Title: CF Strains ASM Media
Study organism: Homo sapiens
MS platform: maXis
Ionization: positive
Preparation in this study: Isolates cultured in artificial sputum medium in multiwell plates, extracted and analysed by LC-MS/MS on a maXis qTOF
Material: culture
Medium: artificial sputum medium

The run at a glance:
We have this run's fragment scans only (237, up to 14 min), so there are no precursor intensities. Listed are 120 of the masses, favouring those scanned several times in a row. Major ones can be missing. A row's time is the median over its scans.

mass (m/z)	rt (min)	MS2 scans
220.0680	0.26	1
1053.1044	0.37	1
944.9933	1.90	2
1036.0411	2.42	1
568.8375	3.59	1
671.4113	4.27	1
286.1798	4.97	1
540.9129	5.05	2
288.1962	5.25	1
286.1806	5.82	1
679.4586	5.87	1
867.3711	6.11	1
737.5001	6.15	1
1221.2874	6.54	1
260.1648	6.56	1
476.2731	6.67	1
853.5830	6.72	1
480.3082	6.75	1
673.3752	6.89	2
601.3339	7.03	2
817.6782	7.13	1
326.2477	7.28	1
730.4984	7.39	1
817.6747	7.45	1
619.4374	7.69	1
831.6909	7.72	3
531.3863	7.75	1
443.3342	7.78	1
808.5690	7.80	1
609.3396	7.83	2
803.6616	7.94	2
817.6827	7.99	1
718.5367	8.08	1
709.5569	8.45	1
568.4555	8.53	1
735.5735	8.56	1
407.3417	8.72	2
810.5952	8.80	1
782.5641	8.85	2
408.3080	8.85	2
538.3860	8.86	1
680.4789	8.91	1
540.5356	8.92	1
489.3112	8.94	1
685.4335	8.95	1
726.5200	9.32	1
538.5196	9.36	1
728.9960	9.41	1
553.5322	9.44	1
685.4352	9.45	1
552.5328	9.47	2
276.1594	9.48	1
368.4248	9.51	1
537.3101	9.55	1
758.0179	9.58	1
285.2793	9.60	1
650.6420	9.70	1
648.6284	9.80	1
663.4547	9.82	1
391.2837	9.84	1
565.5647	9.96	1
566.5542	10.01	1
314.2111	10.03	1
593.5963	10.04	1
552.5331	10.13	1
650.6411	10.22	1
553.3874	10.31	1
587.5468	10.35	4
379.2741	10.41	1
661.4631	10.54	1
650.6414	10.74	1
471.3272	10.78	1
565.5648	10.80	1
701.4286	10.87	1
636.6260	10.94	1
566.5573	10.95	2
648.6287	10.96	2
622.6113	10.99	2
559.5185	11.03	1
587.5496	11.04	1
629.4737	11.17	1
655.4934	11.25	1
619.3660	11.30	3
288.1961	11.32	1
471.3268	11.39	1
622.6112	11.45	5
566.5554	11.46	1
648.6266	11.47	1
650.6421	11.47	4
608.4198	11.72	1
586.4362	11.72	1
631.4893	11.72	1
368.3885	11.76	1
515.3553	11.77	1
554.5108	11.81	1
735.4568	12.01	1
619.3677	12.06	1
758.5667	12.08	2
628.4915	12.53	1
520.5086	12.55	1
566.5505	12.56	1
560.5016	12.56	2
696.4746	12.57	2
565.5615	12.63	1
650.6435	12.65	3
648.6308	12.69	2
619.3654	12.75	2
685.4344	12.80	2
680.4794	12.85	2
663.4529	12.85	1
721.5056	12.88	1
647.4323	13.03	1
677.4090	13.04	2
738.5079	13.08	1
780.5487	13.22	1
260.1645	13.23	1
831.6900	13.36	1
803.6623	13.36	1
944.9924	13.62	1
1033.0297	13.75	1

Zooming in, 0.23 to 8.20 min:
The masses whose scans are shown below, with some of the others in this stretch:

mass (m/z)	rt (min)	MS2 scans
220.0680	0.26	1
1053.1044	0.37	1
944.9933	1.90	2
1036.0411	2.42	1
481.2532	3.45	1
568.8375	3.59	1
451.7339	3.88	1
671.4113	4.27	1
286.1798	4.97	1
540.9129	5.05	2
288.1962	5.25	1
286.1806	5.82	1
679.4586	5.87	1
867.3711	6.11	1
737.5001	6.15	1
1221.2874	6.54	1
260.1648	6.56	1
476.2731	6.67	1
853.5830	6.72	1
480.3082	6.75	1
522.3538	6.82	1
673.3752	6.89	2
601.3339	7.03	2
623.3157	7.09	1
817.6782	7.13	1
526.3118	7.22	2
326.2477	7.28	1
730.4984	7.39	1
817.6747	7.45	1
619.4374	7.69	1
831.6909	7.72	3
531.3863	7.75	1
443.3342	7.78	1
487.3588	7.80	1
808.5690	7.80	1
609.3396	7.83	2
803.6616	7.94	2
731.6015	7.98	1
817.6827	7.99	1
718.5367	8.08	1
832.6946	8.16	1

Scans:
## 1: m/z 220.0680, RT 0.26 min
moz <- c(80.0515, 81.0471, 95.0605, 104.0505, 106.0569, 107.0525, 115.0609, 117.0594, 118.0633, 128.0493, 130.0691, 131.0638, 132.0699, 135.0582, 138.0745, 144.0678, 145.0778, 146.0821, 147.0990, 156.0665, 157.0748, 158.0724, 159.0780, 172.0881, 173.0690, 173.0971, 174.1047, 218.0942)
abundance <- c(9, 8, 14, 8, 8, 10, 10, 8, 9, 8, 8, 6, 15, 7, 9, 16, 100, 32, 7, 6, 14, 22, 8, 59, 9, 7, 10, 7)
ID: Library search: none. Formula: undetermined. Low-mass fragments fit 95.0605 C5H7N2+.

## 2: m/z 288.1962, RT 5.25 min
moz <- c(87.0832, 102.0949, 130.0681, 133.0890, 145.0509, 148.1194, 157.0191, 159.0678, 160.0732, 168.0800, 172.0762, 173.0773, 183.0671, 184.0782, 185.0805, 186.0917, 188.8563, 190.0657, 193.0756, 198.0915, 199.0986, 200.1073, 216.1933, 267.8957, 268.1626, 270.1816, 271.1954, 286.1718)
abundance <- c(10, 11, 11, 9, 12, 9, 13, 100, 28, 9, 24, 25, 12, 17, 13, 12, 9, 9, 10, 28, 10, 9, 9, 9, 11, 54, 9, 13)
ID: Composition C18H26NO2+; not identified further.

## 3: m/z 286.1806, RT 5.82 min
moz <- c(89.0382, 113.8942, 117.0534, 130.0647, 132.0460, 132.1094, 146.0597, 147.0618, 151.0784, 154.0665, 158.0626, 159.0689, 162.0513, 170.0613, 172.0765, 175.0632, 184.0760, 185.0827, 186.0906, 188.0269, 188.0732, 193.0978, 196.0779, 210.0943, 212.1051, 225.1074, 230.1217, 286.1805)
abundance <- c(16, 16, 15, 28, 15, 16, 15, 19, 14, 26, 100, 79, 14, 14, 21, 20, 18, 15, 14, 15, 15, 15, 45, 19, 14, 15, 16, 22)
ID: Composition C18H24NO2+; not identified further. Some main peaks are unassigned, so the spectrum may be mixed.

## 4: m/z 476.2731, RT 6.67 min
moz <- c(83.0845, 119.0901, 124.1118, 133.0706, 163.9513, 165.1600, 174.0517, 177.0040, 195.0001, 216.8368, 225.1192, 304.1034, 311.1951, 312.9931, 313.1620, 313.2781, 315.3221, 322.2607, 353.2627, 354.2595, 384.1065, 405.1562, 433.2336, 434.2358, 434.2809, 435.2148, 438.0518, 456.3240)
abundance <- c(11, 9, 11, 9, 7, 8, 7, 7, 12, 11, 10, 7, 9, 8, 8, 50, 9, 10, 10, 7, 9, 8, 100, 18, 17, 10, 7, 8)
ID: Tentatively the lipid LPE 16:0 (C21H44NO7P, [M+Na]+).

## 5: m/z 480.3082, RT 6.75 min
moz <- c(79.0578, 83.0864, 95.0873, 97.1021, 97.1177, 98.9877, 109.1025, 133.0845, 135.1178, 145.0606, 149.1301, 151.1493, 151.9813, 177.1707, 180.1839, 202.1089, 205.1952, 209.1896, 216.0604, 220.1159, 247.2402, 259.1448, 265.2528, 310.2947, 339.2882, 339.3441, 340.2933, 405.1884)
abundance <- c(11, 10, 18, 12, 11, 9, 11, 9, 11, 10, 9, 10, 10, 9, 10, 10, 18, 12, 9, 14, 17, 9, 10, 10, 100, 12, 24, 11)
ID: Fragments are those of a lysophosphatidylethanolamine. Mass fits LPE 18:1, C23H46NO7P, as [M+H]+.
Peaks: 83.0864 = C6H11+; 97.1021 = C7H13+; 109.1025 = C8H13+; 135.1178 = C10H15+; 151.1493 = C11H19+; 202.1089 = C9H16NO4+; 205.1952 = C15H25+; 209.1896 = C14H25O+; 247.2402 = C18H31+; 259.1448 = C13H24O3P+; 265.2528 = C18H33O+; 339.2882 = C21H39O3+ (loss of C2H8NO4P)

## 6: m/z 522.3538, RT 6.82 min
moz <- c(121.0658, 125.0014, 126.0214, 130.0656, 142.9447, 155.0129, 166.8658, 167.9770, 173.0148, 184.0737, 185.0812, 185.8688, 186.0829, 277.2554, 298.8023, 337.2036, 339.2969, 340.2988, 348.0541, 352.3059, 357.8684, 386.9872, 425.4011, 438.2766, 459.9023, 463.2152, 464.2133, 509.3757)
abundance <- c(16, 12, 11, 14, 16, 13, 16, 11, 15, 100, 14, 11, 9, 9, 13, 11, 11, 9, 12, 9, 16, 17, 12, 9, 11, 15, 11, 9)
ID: Ion formula probably C26H53NO7P+. (p = 0.57). Likely class: Glycerophospholipids.
Peaks: 121.0658 = C8H9O+; 130.0656 = C9H8N+; 184.0737 = C5H15NO4P+; 185.0812 = C9H13O4+; 340.2988 = C24H38N+; 438.2766 = C24H41NO4P+

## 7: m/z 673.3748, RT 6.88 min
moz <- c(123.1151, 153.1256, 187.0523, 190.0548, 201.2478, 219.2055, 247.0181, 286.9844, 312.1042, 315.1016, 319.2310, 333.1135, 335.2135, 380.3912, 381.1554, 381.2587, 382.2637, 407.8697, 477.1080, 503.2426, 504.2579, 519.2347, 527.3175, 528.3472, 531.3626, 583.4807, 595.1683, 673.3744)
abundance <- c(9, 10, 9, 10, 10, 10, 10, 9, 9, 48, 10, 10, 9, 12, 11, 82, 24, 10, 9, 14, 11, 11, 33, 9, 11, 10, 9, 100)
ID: Tentatively Rha-Rha-C10-C10, CCCCCCCC(CC(=O)O)OC(=O)CC(CCCCCCC)OC1OC(C)C(O)C(O)C1OC1OC(C)C(O)C(O)C1O or a related isomer (C32H58O13, [M+Na]+). (p = 0.55). Likely class: Fatty Acyls. This scan alone may not settle the call.
Peaks: 153.1256 = C8H18NaO+; 381.1554 = C17H26NaO8+; 381.2587 = C20H38NaO5+; 503.2426 = C22H40NaO11+ (loss of C10H18O2); 527.3175 = C26H48NaO9+ (loss of C6H10O4); 531.3626 = C30H52NaO6+ (loss of C2H6O7); 673.3744 = C32H58NaO13+ (precursor)

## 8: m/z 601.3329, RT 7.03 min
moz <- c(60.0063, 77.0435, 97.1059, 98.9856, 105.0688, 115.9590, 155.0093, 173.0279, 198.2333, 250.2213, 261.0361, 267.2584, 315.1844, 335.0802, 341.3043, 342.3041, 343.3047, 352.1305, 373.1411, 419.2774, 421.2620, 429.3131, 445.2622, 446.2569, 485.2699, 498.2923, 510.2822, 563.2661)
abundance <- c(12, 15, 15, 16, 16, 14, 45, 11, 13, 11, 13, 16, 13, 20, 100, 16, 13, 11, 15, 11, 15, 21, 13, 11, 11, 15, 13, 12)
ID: Tentatively the lipid LPI 18:0 (C27H53O12P, [M+H]+). (p = 0.68).
Peaks: 105.0688 = C8H9+; 155.0093 = C3H8O5P+; 261.0361 = C6H14O9P+; 341.3043 = C21H41O3+; 419.2774 = C25H39O5+; 421.2620 = C24H37O6+; 429.3131 = C24H46O4P+ (loss of C3H8O8); 485.2699 = C25H42O7P+

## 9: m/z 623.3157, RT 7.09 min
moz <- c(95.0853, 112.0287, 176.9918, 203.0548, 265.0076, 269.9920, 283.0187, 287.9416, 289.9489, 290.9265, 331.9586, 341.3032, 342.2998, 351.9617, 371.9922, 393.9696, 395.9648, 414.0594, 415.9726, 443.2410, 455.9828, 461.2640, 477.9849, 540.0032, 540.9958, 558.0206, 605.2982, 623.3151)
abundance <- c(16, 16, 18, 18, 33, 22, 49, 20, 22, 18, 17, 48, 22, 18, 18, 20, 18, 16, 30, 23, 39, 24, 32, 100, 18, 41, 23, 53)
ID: Elutes with scan 8, and together they fit one molecule, C27H53O12P, as [M+H]+ there and [M+Na]+ here. That would make the ion C27H53NaO12P+.

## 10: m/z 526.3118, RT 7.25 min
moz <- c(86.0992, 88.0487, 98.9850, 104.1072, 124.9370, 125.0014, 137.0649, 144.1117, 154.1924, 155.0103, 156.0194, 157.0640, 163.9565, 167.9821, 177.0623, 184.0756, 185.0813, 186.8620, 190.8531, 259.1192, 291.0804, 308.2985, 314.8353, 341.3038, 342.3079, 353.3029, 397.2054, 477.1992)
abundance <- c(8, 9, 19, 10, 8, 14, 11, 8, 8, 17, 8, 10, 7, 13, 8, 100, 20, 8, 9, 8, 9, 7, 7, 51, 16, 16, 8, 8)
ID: Tentatively the lipid LPS 18:0 (C24H48NO9P, [M+H]+). This scan alone may not settle the call. (p = 0.76).
Peaks: 98.9850 = H4O4P+; 104.1072 = C5H14NO+; 155.0103 = C3H8O5P+; 157.0640 = C11H9O+; 184.0756 = C12H10NO+; 259.1192 = C12H19O6+; 341.3038 = C21H41O3+ (loss of C3H8NO6P); 353.3029 = C22H41O3+ (loss of C2H8NO6P)

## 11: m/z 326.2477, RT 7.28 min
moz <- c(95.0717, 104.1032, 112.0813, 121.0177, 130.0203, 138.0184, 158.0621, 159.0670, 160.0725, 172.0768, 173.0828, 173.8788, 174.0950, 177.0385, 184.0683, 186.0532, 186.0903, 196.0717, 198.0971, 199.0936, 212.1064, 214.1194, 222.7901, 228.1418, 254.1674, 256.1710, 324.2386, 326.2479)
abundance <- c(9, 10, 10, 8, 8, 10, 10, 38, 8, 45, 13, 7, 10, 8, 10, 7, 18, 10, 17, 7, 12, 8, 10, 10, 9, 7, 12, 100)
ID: Composition C22H32NO+; not identified further.

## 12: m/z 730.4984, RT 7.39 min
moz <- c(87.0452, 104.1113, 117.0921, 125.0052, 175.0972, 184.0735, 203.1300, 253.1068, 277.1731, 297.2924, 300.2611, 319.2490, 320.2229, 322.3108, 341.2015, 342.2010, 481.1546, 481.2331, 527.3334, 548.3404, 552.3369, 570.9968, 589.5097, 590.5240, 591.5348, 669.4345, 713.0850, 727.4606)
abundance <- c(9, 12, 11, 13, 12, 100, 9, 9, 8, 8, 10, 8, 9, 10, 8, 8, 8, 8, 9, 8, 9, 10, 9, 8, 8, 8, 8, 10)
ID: Tentatively the lipid PS O-33:3 (C39H72NO9P, [M+H]+). (p = 0.57).
Peaks: 87.0452 = C4H7O2+; 117.0921 = C6H13O2+; 175.0972 = C8H15O4+; 184.0735 = C5H15NO4P+; 253.1068 = C13H17O5+; 319.2490 = C17H35O5+; 320.2229 = C19H30NO3+; 322.3108 = C21H40NO+; 527.3334 = C25H52O9P+; 591.5348 = C38H71O4+ (loss of CH2NO5P)

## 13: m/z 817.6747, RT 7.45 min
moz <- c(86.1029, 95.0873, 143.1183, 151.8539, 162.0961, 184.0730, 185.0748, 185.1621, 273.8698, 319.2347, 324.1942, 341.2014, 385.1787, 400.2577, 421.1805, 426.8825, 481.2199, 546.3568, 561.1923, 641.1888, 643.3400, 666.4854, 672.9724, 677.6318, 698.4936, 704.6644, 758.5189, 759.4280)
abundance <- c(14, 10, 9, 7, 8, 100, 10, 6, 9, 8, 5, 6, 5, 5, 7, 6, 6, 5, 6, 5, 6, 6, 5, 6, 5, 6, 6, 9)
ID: Ion formula probably C46H94N2O7P+. This scan alone may not settle the call. (p = 0.79).
Peaks: 143.1183 = C7H15N2O+; 184.0730 = C5H15NO4P+; 704.6644 = C42H91NO4P+ (loss of C4H3NO3)

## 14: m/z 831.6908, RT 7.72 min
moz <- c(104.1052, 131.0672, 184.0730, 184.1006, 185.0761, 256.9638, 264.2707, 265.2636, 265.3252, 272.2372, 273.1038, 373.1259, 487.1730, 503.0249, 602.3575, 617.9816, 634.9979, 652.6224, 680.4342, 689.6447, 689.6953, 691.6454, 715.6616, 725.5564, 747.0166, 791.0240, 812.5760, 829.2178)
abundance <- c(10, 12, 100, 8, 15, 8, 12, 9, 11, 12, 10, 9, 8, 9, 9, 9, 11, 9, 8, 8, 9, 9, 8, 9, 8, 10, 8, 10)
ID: Ion formula probably C47H96N2O7P+.
Peaks: 184.0730 = C5H15NO4P+; 264.2707 = C18H34N+; 265.2636 = C17H33N2+; 272.2372 = C19H30N+; 652.6224 = C41H82NO4+ (loss of C6H14NO3P); 689.6953 = C45H89N2O2+ (loss of C2H7O5P); 691.6454 = C40H88N2O4P+ (loss of C7H8O3)

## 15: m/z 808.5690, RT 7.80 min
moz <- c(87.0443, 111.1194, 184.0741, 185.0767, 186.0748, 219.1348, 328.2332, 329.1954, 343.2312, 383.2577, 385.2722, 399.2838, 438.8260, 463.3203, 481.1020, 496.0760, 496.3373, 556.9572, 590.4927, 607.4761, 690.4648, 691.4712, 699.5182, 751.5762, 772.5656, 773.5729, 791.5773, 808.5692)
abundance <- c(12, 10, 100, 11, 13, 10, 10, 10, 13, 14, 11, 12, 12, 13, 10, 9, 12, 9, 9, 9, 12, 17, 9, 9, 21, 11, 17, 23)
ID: Likely formula C42H82NO11P ([M+H]+, ion C42H83NO11P+). (p = 0.73). Likely class: Glycerophospholipids.
Peaks: 87.0443 = C4H7O2+; 184.0741 = C5H15NO4P+; 186.0748 = C8H12NO4+; 329.1954 = C17H29O6+; 463.3203 = C24H48O6P+; 496.3373 = C24H51NO7P+; 590.4927 = C33H69NO5P+; 691.4712 = C40H68O7P+; 699.5182 = C36H76O10P+ (loss of C6H7NO); 808.5692 = C42H83NO11P+ (precursor)
Ranked candidates: CCCCCCCCCCCCCCCC(=O)OCC(COP(=O)([O-])OCC[N+](C)(C)C)OC(=O)CCCCCCCC1OOC(CCCCCCCC)O1 as [M+H]+, p=0.45; CCCCCCCCCCCCCCCC(=O)OCC(COP(=O)(O)OCC[N+](C)(C)C)OC(=O)CCCCCCCC1OOOC1CCCCCCCC as [M]+, p=0.09; none of these, p=0.46

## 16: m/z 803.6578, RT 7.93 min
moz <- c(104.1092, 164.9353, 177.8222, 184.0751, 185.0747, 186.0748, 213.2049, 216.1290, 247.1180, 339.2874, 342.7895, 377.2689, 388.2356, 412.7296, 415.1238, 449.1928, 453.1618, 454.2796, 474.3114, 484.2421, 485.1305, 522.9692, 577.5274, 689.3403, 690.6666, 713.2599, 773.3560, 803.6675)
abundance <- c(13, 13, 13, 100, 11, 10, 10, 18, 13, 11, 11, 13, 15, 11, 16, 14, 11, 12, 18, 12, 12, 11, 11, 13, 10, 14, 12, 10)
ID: Ion formula probably C45H92N2O7P+. This scan alone may not settle the call.

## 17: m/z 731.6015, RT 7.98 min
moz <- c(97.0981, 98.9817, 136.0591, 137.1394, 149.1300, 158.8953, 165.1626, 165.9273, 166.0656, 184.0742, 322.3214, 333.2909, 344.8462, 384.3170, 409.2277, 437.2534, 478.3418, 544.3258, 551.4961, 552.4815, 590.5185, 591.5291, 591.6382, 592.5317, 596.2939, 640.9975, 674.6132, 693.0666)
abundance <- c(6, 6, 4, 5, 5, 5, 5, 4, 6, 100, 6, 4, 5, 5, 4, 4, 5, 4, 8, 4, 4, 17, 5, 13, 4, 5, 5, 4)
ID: Ion formula probably C41H84N2O6P+. (p = 0.82).
Peaks: 165.1626 = C12H21+; 166.0656 = C12H8N+

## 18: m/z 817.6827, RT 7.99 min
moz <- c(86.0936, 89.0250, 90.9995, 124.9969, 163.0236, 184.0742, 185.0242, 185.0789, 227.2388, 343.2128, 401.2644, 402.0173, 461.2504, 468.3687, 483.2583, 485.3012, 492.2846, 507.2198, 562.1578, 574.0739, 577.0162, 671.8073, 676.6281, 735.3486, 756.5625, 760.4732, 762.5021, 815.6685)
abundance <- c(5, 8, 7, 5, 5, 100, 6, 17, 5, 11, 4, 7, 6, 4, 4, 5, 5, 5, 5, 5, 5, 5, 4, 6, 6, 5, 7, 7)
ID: Likely formula C46H90NO7P ([M+NH4]+, ion C46H94N2O7P+). (p = 0.74).
Peaks: 124.9969 = C4HN2O3+; 227.2388 = C15H31O+

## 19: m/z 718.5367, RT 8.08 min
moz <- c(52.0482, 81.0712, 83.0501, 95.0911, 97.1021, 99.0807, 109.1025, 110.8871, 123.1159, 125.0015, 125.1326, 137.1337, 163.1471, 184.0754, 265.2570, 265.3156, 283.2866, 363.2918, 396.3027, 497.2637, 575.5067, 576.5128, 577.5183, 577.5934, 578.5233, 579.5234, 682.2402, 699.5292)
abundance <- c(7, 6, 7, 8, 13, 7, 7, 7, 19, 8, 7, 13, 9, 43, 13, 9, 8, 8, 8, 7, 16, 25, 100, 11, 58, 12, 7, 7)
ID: Composition C39H77NO8P+; not identified further. (p = 0.98). Likely class: Glycerophospholipids.
Peaks: 81.0712 = C6H9+; 83.0501 = C5H7O+; 97.1021 = C7H13+; 99.0807 = C6H11O+; 109.1025 = C8H13+; 123.1159 = C9H15+; 125.1326 = C9H17+; 137.1337 = C10H17+; 163.1471 = C12H19+; 184.0754 = C12H10NO+; 575.5067 = C37H67O4+; 576.5128 = C33H71NO4P+ (loss of C6H6O4); 577.5183 = C37H69O4+ (loss of C2H8NO4P); 578.5233 = C33H73NO4P+ (loss of C6H4O4)

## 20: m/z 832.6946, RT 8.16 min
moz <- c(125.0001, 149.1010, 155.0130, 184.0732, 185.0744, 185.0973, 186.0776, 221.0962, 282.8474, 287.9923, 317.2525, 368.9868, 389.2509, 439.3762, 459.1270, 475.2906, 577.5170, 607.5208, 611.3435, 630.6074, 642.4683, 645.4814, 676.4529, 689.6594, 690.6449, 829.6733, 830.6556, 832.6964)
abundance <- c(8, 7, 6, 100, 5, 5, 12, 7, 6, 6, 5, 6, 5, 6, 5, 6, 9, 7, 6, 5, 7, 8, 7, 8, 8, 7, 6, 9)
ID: Ion formula probably C47H96N2O7P+. The selected precursor is its M+1 isotope peak. (p = 0.62)

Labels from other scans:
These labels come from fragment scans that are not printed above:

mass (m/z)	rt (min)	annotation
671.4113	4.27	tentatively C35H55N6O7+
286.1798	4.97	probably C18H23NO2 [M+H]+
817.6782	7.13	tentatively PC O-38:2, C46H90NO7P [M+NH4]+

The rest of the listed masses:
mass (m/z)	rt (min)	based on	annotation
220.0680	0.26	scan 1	no label
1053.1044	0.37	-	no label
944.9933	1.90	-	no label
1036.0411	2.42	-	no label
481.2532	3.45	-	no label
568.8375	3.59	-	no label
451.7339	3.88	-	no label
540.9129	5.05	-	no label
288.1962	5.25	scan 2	probably C18H26NO2+
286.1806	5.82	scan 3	probably C18H24NO2+ (the spectrum may be mixed)
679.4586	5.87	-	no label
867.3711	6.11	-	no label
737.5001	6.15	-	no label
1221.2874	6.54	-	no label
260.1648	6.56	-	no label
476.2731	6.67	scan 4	tentatively LPE 16:0, C21H44NO7P [M+Na]+
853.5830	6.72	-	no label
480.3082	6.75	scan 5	LPE 18:1, C23H46NO7P [M+H]+
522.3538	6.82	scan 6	tentatively C26H53NO7P+
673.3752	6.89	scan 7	tentatively Rha-Rha-C10-C10 or an isomer, C32H58O13 [M+Na]+
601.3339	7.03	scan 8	tentatively LPI 18:0, C27H53O12P [M+H]+
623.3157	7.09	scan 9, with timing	probably [M+Na]+ of the molecule that gives 601.3339 (tentatively LPI 18:0)
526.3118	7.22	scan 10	tentatively LPS 18:0, C24H48NO9P [M+H]+
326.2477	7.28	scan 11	probably C22H32NO+
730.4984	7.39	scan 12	tentatively PS O-33:3, C39H72NO9P [M+H]+
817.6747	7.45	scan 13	tentatively C46H94N2O7P+
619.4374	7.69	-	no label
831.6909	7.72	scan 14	tentatively C47H96N2O7P+
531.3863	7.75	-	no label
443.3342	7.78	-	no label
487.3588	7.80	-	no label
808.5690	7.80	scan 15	probably C42H82NO11P [M+H]+
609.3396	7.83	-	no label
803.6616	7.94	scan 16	tentatively C45H92N2O7P+
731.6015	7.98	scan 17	tentatively C41H84N2O6P+
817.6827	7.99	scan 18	probably C46H90NO7P [M+NH4]+
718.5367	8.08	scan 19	C39H77NO8P+
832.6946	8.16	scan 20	perhaps an isotope peak of C47H96N2O7P+

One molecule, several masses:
- At 7.03 min, 2 masses probably come from one molecule, tentatively LPI 18:0 (C27H53O12P): 601.3339 [M+H]+ and 623.3157 [M+Na]+.